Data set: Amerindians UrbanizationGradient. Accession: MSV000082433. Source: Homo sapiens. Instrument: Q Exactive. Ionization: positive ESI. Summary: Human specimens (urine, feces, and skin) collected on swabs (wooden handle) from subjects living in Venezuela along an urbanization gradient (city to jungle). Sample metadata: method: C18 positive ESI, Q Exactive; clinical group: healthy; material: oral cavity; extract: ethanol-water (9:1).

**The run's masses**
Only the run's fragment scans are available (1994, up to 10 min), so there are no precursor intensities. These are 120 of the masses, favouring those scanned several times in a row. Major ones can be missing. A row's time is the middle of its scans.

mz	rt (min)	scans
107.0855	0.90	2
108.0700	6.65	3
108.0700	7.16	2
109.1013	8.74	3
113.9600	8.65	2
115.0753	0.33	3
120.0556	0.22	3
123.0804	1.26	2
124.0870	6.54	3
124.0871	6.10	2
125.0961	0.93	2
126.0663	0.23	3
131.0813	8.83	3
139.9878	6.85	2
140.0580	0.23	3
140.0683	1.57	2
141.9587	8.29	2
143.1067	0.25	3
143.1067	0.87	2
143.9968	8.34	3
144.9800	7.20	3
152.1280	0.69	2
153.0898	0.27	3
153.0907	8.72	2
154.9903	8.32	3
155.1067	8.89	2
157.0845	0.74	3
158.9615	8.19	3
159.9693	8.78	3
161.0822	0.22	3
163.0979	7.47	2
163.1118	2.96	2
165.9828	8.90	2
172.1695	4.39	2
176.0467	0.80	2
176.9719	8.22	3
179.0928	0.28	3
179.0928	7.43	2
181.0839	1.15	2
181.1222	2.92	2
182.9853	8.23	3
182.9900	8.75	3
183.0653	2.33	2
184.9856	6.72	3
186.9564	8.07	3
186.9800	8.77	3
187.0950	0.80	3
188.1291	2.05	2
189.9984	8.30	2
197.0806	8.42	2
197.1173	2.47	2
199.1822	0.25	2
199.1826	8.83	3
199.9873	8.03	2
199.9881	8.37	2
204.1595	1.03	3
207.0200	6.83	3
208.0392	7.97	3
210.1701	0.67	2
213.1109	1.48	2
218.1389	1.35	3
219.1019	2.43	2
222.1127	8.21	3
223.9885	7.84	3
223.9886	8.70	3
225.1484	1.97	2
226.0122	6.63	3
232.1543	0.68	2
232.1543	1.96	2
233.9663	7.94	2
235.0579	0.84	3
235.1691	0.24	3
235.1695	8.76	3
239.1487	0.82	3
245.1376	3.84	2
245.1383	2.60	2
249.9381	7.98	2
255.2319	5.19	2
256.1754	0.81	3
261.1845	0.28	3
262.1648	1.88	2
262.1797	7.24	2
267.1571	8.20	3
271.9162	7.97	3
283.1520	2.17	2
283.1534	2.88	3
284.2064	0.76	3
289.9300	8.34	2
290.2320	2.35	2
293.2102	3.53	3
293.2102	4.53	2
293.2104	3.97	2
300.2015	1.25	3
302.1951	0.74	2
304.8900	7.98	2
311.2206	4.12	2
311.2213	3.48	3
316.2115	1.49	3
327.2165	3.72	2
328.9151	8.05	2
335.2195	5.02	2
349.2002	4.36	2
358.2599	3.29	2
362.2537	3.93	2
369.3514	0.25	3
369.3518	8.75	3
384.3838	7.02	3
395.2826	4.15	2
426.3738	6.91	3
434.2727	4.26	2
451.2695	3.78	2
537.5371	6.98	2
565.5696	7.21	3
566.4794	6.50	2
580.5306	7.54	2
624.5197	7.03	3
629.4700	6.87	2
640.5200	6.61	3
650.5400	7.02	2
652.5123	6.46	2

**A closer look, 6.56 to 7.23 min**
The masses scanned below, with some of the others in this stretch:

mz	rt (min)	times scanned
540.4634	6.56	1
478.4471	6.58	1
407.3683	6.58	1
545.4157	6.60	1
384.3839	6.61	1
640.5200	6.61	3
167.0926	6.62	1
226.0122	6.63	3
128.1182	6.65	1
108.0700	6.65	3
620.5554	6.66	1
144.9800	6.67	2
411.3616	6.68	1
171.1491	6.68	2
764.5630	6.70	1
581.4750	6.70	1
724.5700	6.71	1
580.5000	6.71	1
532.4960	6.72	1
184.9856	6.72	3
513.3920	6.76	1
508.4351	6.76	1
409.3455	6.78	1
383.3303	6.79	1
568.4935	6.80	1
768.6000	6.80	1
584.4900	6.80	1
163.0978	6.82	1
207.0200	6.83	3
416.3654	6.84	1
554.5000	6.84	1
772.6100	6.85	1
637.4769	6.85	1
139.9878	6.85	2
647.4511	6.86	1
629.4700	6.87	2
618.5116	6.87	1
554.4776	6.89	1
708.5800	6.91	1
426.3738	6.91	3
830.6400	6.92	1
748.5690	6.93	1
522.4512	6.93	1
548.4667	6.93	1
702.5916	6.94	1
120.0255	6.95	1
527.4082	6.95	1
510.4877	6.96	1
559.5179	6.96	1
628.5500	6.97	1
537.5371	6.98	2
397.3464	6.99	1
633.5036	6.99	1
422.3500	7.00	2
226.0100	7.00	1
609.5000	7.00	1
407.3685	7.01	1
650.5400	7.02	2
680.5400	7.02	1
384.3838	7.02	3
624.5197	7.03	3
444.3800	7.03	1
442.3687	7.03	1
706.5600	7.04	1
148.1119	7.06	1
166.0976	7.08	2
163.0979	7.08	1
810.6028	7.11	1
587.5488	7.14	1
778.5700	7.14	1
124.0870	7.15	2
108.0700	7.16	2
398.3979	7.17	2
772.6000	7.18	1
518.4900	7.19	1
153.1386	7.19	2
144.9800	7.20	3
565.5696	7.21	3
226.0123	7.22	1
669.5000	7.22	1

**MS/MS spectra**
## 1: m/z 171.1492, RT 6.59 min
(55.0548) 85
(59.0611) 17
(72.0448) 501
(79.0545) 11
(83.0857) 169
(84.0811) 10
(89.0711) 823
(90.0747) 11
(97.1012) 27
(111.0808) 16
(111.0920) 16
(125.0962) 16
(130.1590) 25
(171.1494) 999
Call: Likely formula C9H18N2O ([M+H]+, ion C9H19N2O+). Confidence 0.90.
Ranked candidates for C9H18N2O [M+H]+:
  3-Cyclohexyl-1,1-dimethylurea, CN(C)C(=O)NC1CCCCC1 (28%)
  not listed (72%)
Fragment ions:
  55.0548 C4H7+
  72.0448 C3H6NO+ (C6H13N lost)
  83.0857 C6H11+ (C3H8N2O lost)
  89.0711 C3H9N2O+ (C6H10 lost)
  171.1494 precursor

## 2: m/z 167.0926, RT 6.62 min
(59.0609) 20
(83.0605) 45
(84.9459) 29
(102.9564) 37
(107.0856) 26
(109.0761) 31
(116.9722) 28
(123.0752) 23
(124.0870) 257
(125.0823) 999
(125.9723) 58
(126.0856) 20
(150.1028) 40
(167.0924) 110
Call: Likely formula C7H10N4O ([M+H]+, ion C7H11N4O+). Confidence 0.94. Likely class: Organonitrogen compounds.
Ranked candidates for C7H10N4O [M+H]+:
  CC(=O)Nc1nc(C)nc(C)n1 (in silico) (6%)
  CC(=O)Nc1nnc(C)c(C)n1 (in silico) (5%)
  N-[6-(methylamino)pyrimidin-4-yl]acetamide, CNc1cc(NC(C)=O)ncn1 (4%)
  not listed (85%)
Fragment ions:
  83.0605 C4H7N2+ (C3H4N2O lost)
  124.0870 C6H10N3+ (HNCO lost)
  125.0823 C5H9N4+ (C2H2O lost)
  167.0924 precursor

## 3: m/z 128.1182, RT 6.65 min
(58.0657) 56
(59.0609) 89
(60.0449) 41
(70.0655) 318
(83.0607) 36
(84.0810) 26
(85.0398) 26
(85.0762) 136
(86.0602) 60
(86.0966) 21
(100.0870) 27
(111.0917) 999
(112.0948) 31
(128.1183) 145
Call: Ion formula C6H14N3+; adduct and structure open. Confidence 1.00.
Ranked candidates for C6H13N3 [M+H]+:
  2-(2-methyl-4,5-dihydroimidazol-1-yl)ethanamine, CC1=NCCN1CCN (10%)
  not listed (90%)
Fragment ions:
  58.0657 C3H8N+ (C3H6N2 lost)
  59.0609 C2H7N2+ (C4H7N lost)
  70.0655 C4H8N+ (C2H6N2 lost)
  85.0762 C4H9N2+ (C2H5N lost)
  111.0917 C6H11N2+ (NH3 lost)
  128.1183 precursor

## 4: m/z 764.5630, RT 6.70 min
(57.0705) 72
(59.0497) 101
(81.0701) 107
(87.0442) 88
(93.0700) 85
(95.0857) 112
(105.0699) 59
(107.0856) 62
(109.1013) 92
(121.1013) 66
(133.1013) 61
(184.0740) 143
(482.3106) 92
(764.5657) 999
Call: ether phosphatidylcholine; PC O-36:6; C44H78NO7P; [M+H]+.
Fragment ions:
  57.0705 C4H9+
  59.0497 C3H7O+
  81.0701 C6H9+
  87.0442 C4H7O2+
  93.0700 C7H9+
  95.0857 C7H11+
  105.0699 C8H9+
  107.0856 C8H11+
  109.1013 C8H13+
  184.0740 C5H15NO4P+
  764.5657 precursor

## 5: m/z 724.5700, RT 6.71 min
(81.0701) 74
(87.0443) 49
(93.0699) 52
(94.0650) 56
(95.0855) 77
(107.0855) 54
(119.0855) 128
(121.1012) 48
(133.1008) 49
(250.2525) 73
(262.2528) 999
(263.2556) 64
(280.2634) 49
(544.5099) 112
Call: Tentative: HexCer 18:2;O2/18:1 (C42H77NO8, [M+H]+). Double-bond positions are not determined.
Fragment ions:
  93.0699 C7H9+
  94.0650 C6H8N+
  95.0855 C7H11+
  107.0855 C8H11+
  119.0855 C9H11+
  250.2525 C17H32N+
  262.2528 C18H32N+
  280.2634 C18H34NO+
  544.5099 C36H66NO2+

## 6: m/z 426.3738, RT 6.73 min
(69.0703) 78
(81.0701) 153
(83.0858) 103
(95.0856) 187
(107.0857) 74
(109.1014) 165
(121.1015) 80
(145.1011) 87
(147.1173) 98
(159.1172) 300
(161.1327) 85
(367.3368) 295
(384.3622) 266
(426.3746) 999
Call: Tentative composition C29H48NO+. Confidence 0.76. Likely class: Steroids and steroid derivatives.
Ranked candidates:
  CC(=O)NC1CCC2(C)C(=CC=C3C2CCC2(C)C3CCC2C(C)CCCC(C)C)C1 as [M+H]+ (7%)
  CC(=O)NC1CC2C3CCC(C(C)CCCC(C)C)C3(C)CCC2C2(C)CCC(O)CC12O as [M+H-2H2O]+ (4%)
  not listed (89%)
Fragment ions:
  69.0703 C5H9+
  81.0701 C6H9+
  83.0858 C6H11+
  95.0856 C7H11+
  107.0857 C8H11+
  109.1014 C8H13+
  145.1011 C11H13+
  147.1173 C11H15+
  159.1172 C12H15+
  161.1327 C12H17+
  367.3368 C27H43+ (C2H5NO lost)
  384.3622 C27H46N+ (C2H2O lost)
  426.3746 precursor

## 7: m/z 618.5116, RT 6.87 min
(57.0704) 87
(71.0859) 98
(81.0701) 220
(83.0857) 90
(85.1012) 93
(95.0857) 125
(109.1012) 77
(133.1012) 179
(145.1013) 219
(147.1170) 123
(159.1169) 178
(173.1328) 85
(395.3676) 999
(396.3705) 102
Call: Likely formula C38H64O5 ([M+NH4]+, ion C38H68NO5+). Confidence 0.78.
Fragment ions:
  57.0704 C4H9+
  71.0859 C5H11+
  81.0701 C6H9+
  83.0857 C6H11+
  85.1012 C6H13+
  95.0857 C7H11+
  109.1012 C8H13+
  145.1013 C11H13+
  147.1170 C11H15+
  159.1169 C12H15+
  173.1328 C13H17+
  395.3676 C29H47+

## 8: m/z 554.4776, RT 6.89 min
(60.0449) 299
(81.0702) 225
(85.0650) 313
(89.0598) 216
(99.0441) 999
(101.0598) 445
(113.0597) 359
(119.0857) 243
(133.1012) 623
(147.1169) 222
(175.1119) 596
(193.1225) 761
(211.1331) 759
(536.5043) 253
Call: Likely formula C33H63NO5 ([M+H]+, ion C33H64NO5+). Confidence 0.82. Likely class: Carboxylic acids and derivatives. This scan alone may not settle the call.
Ranked candidates for C33H63NO5 [M+H]+:
  Topostin B-553, CCCCCCCCCCCCCC(CC(=O)NCC(=O)O)OC(=O)CCCCCCCCCCCC(C)C (12%)
  CC(C)CCCCCCCCCCCC(=O)OC(CCCCCCCCCCC(C)C)CC(=O)NCC(=O)O (10%)
  not listed (78%)
Fragment ions:
  60.0449 C2H6NO+
  81.0702 C6H9+
  85.0650 C5H9O+
  99.0441 C5H7O2+
  101.0598 C5H9O2+
  113.0597 C6H9O2+
  119.0857 C9H11+
  147.1169 C11H15+
  175.1119 C12H15O+
  193.1225 C12H17O2+
  211.1331 C12H19O3+

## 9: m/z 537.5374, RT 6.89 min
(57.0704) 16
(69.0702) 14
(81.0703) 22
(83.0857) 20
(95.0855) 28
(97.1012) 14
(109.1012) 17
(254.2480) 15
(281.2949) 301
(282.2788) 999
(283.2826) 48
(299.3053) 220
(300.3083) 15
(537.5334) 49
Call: [M+H]+ of C34H68N2O2; probably N-[2-(hexadecanoylamino)ethyl]hexadecanamide, CCCCCCCCCCCCCCCC(=O)NCCNC(=O)CCCCCCCCCCCCCCC or a near isomer. Confidence 0.72. Likely class: Fatty Acyls.
Fragment ions:
  281.2949 C18H37N2+
  282.2788 C18H36NO+
  299.3053 C18H39N2O+
  537.5334 precursor

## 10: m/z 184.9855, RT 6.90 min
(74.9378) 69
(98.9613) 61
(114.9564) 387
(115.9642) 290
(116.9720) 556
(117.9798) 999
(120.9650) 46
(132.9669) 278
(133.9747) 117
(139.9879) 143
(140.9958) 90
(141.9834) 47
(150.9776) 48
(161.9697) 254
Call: Reads as inorganic or metal-containing ion. Confidence 0.80.

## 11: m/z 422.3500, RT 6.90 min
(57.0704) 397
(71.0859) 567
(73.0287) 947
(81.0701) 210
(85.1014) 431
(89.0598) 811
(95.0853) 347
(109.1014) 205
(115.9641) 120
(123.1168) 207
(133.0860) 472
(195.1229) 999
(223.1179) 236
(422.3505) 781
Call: Likely formula C22H44O6 ([M+NH4]+, ion C22H48NO6+). Confidence 0.89. Likely class: Carboxylic acids and derivatives.
Ranked candidates for C22H44O6 [M+NH4]+:
  CCCCCCCCCCCCCOCCOCCOCCOCCOC=O (in silico) (20%)
  not listed (80%)
Fragment ions:
  57.0704 C4H9+
  71.0859 C5H11+
  73.0287 C3H5O2+
  81.0701 C6H9+
  85.1014 C6H13+
  95.0853 C7H11+
  109.1014 C8H13+
  123.1168 C9H15+
  195.1229 C8H19O5+
  223.1179 C9H19O6+
  422.3505 precursor

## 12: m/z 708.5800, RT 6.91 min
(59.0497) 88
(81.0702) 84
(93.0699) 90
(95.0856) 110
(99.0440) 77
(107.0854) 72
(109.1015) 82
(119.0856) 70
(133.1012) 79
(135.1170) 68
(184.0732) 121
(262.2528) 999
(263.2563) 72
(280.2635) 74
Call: Tentative composition C42H78NO7+. This ion alone may not settle the call. Confidence 0.52.
Fragment ions:
  59.0497 C3H7O+
  81.0702 C6H9+
  93.0699 C7H9+
  95.0856 C7H11+
  99.0440 C5H7O2+
  107.0854 C8H11+
  109.1015 C8H13+
  119.0856 C9H11+
  135.1170 C10H15+
  262.2528 C18H32N+
  280.2635 C18H34NO+

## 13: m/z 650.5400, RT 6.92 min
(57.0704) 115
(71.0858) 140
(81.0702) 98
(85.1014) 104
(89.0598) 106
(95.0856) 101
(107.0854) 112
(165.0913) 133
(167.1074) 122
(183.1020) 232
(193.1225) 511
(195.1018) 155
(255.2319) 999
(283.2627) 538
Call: Low-mass fragments fit 167.1074 C10H15O2+, 107.0854 C8H11+, 95.0856 C7H11+, 89.0598 C4H9O2+, 85.1014 C6H13+, 81.0702 C6H9+, 71.0858 C5H11+, 57.0704 C4H9+.

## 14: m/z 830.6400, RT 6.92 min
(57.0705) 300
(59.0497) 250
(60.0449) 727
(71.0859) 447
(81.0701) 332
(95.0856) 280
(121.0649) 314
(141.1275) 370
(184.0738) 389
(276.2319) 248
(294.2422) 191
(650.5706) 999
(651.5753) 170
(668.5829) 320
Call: Low-mass fragments fit 121.0649 C8H9O+, 95.0856 C7H11+, 81.0701 C6H9+, 71.0859 C5H11+, 60.0449 C2H6NO+, 59.0497 C3H7O+, 57.0705 C4H9+.

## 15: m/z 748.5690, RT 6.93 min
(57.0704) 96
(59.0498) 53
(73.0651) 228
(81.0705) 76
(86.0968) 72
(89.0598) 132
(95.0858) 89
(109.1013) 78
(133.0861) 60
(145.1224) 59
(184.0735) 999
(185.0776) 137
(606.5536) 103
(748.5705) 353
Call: Low-mass fragments fit 109.1013 C8H13+, 95.0858 C7H11+, 89.0598 C4H9O2+, 86.0968 C5H12N+, 81.0705 C6H9+, 73.0651 C4H9O+, 59.0498 C3H7O+, 57.0704 C4H9+. Tentative formulas, best first: C42H79NNaO8+, score 0.12.

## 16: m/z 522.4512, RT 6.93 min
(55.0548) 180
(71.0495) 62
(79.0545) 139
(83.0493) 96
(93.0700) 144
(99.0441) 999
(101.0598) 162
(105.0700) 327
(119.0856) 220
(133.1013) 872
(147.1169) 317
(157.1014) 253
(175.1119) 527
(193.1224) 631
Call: Tentative composition C32H60NO4+. This ion alone may not settle the call. Confidence 0.60.
Fragment ions:
  55.0548 C4H7+
  71.0495 C4H7O+
  79.0545 C6H7+
  83.0493 C5H7O+
  93.0700 C7H9+
  99.0441 C5H7O2+
  101.0598 C5H9O2+
  105.0700 C8H9+
  119.0856 C9H11+
  147.1169 C11H15+
  157.1014 C12H13+
  175.1119 C12H15O+
  193.1224 C12H17O2+

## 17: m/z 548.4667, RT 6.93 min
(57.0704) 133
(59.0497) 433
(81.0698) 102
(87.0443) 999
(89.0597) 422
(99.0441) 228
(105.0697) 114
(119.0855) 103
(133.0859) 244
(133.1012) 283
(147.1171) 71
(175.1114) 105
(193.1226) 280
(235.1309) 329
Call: Tentative composition C34H62NO4+. Confidence 0.63.
Fragment ions:
  57.0704 C4H9+
  59.0497 C3H7O+
  81.0698 C6H9+
  87.0443 C4H7O2+
  99.0441 C5H7O2+
  105.0697 C8H9+
  119.0855 C9H11+
  147.1171 C11H15+
  175.1114 C12H15O+
  193.1226 C12H17O2+

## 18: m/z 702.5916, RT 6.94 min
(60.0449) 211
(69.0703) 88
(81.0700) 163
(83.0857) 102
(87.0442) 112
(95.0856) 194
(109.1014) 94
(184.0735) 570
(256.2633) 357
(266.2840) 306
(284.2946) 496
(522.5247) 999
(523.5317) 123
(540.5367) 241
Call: Mass differences fit C6H10O5 to 540.5367. Low-mass fragments fit 109.1014 C8H13+, 95.0856 C7H11+, 87.0442 C4H7O2+, 83.0857 C6H11+, 81.0700 C6H9+, 69.0703 C5H9+, 60.0449 C2H6NO+.

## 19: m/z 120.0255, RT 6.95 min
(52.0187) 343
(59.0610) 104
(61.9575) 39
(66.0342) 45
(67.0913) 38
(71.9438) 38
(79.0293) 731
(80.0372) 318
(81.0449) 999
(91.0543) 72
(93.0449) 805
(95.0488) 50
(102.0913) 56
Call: Not annotated.

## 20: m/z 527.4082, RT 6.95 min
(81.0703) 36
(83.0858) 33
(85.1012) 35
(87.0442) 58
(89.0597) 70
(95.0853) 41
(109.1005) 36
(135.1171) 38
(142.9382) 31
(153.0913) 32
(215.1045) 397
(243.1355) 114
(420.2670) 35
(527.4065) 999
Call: Low-mass fragments fit 135.1171 C10H15+, 109.1005 C8H13+, 95.0853 C7H11+, 89.0597 C4H9O2+, 87.0442 C4H7O2+, 85.1012 C6H13+, 83.0858 C6H11+, 81.0703 C6H9+. Commonly read as 89.0597 (polyethylene glycol unit), though other structures fit.

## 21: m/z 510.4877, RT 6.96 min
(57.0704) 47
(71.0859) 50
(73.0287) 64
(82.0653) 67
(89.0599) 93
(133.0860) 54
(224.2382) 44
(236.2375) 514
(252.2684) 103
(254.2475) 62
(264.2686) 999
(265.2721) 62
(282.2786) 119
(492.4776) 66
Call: [M+H]+ of Cer 32:1;O2, C32H63NO3 (rule-based lipid annotation). Sum composition; the individual chains are not resolved.
Fragment ions:
  57.0704 C4H9+
  71.0859 C5H11+
  73.0287 C3H5O2+
  82.0653 C5H8N+
  224.2382 C15H30N+
  236.2375 C16H30N+
  252.2684 C17H34N+
  254.2475 C16H32NO+
  264.2686 C18H34N+
  282.2786 C18H36NO+
  492.4776 C32H62NO2+ (H2O lost)

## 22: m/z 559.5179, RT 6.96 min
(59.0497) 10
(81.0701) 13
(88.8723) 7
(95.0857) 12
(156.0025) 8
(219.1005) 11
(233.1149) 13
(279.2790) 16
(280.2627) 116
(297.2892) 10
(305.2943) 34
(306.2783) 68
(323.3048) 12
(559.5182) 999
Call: Elutes with scan 9, and together they fit one molecule, C34H68N2O2, as [M+H]+ there and [M+Na]+ here. So this ion is probably C34H68N2NaO2+.
Fragment ions:
  59.0497 C3H7O+
  81.0701 C6H9+
  95.0857 C7H11+
  279.2790 C18H35N2+
  297.2892 C18H37N2O+
  559.5182 precursor

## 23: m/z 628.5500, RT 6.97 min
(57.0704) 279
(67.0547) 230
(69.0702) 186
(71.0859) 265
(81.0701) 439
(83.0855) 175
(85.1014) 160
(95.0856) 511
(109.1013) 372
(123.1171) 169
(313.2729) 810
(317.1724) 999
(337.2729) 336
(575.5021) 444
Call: Low-mass fragments fit 123.1171 C9H15+, 109.1013 C8H13+, 95.0856 C7H11+, 85.1014 C6H13+, 83.0855 C6H11+, 81.0701 C6H9+, 71.0859 C5H11+, 69.0702 C5H9+, 67.0547 C5H7+, 57.0704 C4H9+.

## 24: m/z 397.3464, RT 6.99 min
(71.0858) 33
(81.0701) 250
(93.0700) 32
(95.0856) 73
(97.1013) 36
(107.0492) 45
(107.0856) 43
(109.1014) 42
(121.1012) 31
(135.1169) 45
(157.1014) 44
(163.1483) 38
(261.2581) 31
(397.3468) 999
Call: Likely formula C28H44O ([M+H]+, ion C28H45O+). Confidence 0.76. Likely class: Steroids and steroid derivatives.
Ranked candidates for C28H44O [M+H]+:
  campesta-3,5-dien-7-one, CC(C)C(C)CCC(C)C1CCC2C3C(=O)C=C4C=CCCC4(C)C3CCC12C (10%)
  not listed (90%)
Fragment ions:
  71.0858 C5H11+
  81.0701 C6H9+
  93.0700 C7H9+
  95.0856 C7H11+
  97.1013 C7H13+
  107.0492 C7H7O+
  107.0856 C8H11+
  109.1014 C8H13+
  135.1169 C10H15+
  157.1014 C12H13+
  163.1483 C12H19+
  261.2581 C19H33+
  397.3468 precursor

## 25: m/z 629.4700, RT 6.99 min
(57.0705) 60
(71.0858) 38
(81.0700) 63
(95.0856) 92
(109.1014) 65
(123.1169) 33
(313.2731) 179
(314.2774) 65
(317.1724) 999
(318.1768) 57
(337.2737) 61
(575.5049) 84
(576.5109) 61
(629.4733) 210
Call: Low-mass fragments fit 109.1014 C8H13+, 95.0856 C7H11+, 81.0700 C6H9+, 57.0705 C4H9+.

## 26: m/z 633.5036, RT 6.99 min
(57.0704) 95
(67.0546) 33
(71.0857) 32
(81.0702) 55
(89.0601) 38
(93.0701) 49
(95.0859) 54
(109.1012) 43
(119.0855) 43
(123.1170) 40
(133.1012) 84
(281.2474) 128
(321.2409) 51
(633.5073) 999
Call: Tentative composition C37H70NaO6+. This ion alone may not settle the call. Confidence 0.70.
Fragment ions:
  57.0704 C4H9+
  67.0546 C5H7+
  71.0857 C5H11+
  81.0702 C6H9+
  93.0701 C7H9+
  95.0859 C7H11+
  109.1012 C8H13+
  119.0855 C9H11+
  123.1170 C9H15+
  281.2474 C18H33O2+
  321.2409 C18H34NaO3+
  633.5073 precursor

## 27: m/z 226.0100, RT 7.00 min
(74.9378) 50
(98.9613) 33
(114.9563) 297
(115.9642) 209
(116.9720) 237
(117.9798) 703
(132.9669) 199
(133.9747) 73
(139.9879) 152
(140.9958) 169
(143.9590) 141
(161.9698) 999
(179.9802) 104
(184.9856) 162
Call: Reads as inorganic or metal-containing ion. Confidence 0.80.

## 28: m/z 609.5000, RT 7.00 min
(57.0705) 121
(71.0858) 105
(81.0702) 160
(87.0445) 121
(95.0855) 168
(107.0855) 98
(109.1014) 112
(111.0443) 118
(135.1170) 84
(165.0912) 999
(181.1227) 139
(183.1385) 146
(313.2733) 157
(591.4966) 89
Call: Low-mass fragments fit 135.1170 C10H15+, 111.0443 C6H7O2+, 109.1014 C8H13+, 107.0855 C8H11+, 95.0855 C7H11+, 87.0445 C4H7O2+, 81.0702 C6H9+, 71.0858 C5H11+, 57.0705 C4H9+. Tentative formulas, best first: C39H65N2O3+, score 0.19; C37H70O4P+, score 0.16.

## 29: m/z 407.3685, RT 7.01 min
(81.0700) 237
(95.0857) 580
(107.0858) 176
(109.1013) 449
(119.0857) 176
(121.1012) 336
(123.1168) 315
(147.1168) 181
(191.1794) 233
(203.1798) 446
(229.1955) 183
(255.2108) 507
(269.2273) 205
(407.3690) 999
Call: Tentative formulas, best first: C30H47+, score 0.71. Assuming C30H47+: peaks explained: 269.2273 C20H29+, 255.2108 C19H27+, 229.1955 C17H25+, 203.1798 C15H23+, 191.1794 C14H23+, 147.1168 C11H15+, 123.1168 C9H15+, 119.0857 C9H11+, 109.1013 C8H13+, 107.0858 C8H11+, 95.0857 C7H11+, 81.0700 C6H9+.

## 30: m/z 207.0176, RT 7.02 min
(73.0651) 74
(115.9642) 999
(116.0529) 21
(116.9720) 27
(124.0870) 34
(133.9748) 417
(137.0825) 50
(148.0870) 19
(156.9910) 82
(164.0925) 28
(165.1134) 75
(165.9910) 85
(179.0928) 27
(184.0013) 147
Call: Reads as inorganic or metal-containing ion. This scan alone may not settle the call. Confidence 0.78.

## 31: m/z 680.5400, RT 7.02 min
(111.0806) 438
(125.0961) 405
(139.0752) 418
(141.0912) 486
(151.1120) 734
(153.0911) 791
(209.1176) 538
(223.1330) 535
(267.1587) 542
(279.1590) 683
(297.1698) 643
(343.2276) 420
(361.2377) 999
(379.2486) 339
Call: Low-mass fragments fit 151.1120 C10H15O+, 141.0912 C8H13O2+, 111.0806 C7H11O+. Tentative formulas, best first: C35H74N3O9+, score 0.28.

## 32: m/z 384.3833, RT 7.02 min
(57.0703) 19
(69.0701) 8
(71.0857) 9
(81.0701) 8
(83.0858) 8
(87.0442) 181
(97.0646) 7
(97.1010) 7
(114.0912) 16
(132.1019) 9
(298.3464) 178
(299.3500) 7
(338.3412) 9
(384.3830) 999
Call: Ion formula C24H50NO2+; adduct and structure open. Confidence 1.00.
Fragment ions:
  57.0703 C4H9+
  69.0701 C5H9+
  71.0857 C5H11+
  81.0701 C6H9+
  83.0858 C6H11+
  87.0442 C4H7O2+
  97.1010 C7H13+
  114.0912 C6H12NO+
  132.1019 C6H14NO2+
  298.3464 C20H44N+ (C4H6O2 lost)
  338.3412 C22H44NO+ (C2H6O lost)
  384.3830 precursor

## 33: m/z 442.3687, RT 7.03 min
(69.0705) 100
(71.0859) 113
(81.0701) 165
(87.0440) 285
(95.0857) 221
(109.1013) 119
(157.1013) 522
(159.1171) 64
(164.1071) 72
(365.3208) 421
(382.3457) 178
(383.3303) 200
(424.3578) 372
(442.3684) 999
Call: Ion formula C29H48NO2+; adduct and structure open. Confidence 0.92.
Fragment ions:
  69.0705 C5H9+
  71.0859 C5H11+
  81.0701 C6H9+
  87.0440 C4H7O2+
  95.0857 C7H11+
  109.1013 C8H13+
  157.1013 C12H13+
  159.1171 C12H15+
  164.1071 C10H14NO+
  365.3208 C27H41+ (C2H7NO2 lost)
  382.3457 C27H44N+ (C2H4O2 lost)
  383.3303 C27H43O+ (C2H5NO lost)
  424.3578 C29H46NO+ (H2O lost)
  442.3684 precursor

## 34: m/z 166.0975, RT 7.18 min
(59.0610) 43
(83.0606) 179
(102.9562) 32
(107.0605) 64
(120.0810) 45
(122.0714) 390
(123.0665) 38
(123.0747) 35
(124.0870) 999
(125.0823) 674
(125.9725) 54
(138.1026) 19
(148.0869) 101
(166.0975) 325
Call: Likely formula C8H11N3O ([M+H]+, ion C8H12N3O+). Confidence 0.88.
Ranked candidates for C8H11N3O [M+H]+:
  N-[(2-methylpyrimidin-4-yl)methyl]acetamide, CC(=O)NCc1ccnc(C)n1 (5%)
  CC(=O)Cc1cnc(C)nc1N (in silico) (5%)
  Cc1ncc(CCC=O)c(N)n1 (in silico) (3%)
  not listed (87%)
Fragment ions:
  59.0610 C2H7N2+
  83.0606 C4H7N2+ (C4H5NO lost)
  107.0605 C6H7N2+ (C2H5NO lost)
  122.0714 C6H8N3+ (C2H4O lost)
  124.0870 C6H10N3+ (C2H2O lost)
  148.0869 C8H10N3+ (H2O lost)
  166.0975 precursor

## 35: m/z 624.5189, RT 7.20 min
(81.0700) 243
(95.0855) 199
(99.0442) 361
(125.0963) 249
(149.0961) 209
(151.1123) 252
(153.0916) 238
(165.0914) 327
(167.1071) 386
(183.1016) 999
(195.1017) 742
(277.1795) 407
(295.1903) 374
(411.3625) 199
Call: Tentative composition C37H70NO6+. Confidence 0.52.
Fragment ions:
  81.0700 C6H9+
  95.0855 C7H11+
  99.0442 C5H7O2+
  125.0963 C8H13O+
  149.0961 C10H13O+
  151.1123 C10H15O+
  153.0916 C9H13O2+
  165.0914 C10H13O2+
  167.1071 C10H15O2+
  183.1016 C10H15O3+
  195.1017 C11H15O3+
  277.1795 C17H25O3+
  295.1903 C17H27O4+

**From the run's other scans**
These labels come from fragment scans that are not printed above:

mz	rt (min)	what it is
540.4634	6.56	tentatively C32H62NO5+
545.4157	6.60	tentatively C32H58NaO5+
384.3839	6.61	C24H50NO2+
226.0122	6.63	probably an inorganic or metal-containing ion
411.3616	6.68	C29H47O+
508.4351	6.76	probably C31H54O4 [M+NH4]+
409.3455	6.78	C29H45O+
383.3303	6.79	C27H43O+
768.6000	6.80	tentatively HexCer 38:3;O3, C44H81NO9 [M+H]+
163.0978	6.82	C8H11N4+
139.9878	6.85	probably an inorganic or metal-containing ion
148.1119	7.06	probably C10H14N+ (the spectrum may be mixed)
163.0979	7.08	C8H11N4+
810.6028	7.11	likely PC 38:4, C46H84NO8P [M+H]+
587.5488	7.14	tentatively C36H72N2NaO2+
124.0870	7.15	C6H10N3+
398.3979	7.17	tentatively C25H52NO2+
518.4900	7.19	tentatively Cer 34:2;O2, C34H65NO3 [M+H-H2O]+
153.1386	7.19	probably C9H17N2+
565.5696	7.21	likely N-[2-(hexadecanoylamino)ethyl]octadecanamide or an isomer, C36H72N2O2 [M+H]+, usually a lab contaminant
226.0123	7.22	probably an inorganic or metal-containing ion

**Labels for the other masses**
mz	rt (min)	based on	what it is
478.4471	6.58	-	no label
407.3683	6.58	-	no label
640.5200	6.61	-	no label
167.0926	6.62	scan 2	probably C7H10N4O [M+H]+
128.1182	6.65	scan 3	C6H14N3+
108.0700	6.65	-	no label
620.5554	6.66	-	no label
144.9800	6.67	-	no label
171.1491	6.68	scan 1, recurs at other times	probably C9H18N2O [M+H]+ (perhaps background, or a peak's tail)
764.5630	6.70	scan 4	PC O-36:6, C44H78NO7P [M+H]+
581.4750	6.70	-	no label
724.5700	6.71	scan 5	tentatively HexCer 18:2;O2/18:1 or an isomer, C42H77NO8 [M+H]+
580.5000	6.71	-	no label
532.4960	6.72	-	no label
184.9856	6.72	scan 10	probably an inorganic or metal-containing ion
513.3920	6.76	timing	probably [M+Na]+ of the molecule that gives 508.4351 (C31H54O4)
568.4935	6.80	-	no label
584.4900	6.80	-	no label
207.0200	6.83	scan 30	probably an inorganic or metal-containing ion
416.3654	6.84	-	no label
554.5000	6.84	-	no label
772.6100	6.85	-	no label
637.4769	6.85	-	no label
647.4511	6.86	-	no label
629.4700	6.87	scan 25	no label
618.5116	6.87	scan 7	probably C38H64O5 [M+NH4]+
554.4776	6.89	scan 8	probably C33H63NO5 [M+H]+
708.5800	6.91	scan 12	tentatively C42H78NO7+
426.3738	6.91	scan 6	tentatively C29H48NO+
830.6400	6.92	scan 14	no label
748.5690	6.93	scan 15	no label
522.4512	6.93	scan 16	tentatively C32H60NO4+
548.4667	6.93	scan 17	tentatively C34H62NO4+
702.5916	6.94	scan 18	no label
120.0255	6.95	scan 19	no label
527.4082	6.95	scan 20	no label
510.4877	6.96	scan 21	Cer 32:1;O2, C32H63NO3 [M+H]+
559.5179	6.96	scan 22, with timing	probably [M+Na]+ of the molecule that gives 537.5371 (likely N-[2-(hexadecanoylamino)ethyl]hexadecanamide or an isomer), usually a lab contaminant
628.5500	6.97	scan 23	no label
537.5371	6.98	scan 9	likely N-[2-(hexadecanoylamino)ethyl]hexadecanamide or an isomer, C34H68N2O2 [M+H]+, usually a lab contaminant
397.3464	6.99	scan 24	probably C28H44O [M+H]+
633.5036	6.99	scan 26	tentatively C37H70NaO6+
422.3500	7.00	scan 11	probably C22H44O6 [M+NH4]+
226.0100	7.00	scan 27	probably an inorganic or metal-containing ion
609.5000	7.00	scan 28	no label
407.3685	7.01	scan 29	no label
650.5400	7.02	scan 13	no label
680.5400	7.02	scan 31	no label
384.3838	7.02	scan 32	C24H50NO2+
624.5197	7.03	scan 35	tentatively C37H70NO6+
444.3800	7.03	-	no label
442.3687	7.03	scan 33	C29H48NO2+
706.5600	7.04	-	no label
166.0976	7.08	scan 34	probably C8H11N3O [M+H]+
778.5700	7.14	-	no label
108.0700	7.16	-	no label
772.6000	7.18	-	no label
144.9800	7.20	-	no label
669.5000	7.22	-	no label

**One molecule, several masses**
- At 6.76 min, 2 masses probably come from one molecule, C31H54O4: 508.4351 [M+NH4]+ and 513.3920 [M+Na]+.
- At 6.98 min, 2 masses probably come from one molecule, likely N-[2-(hexadecanoylamino)ethyl]hexadecanamide or an isomer (C34H68N2O2), usually a lab contaminant: 537.5371 [M+H]+ and 559.5179 [M+Na]+.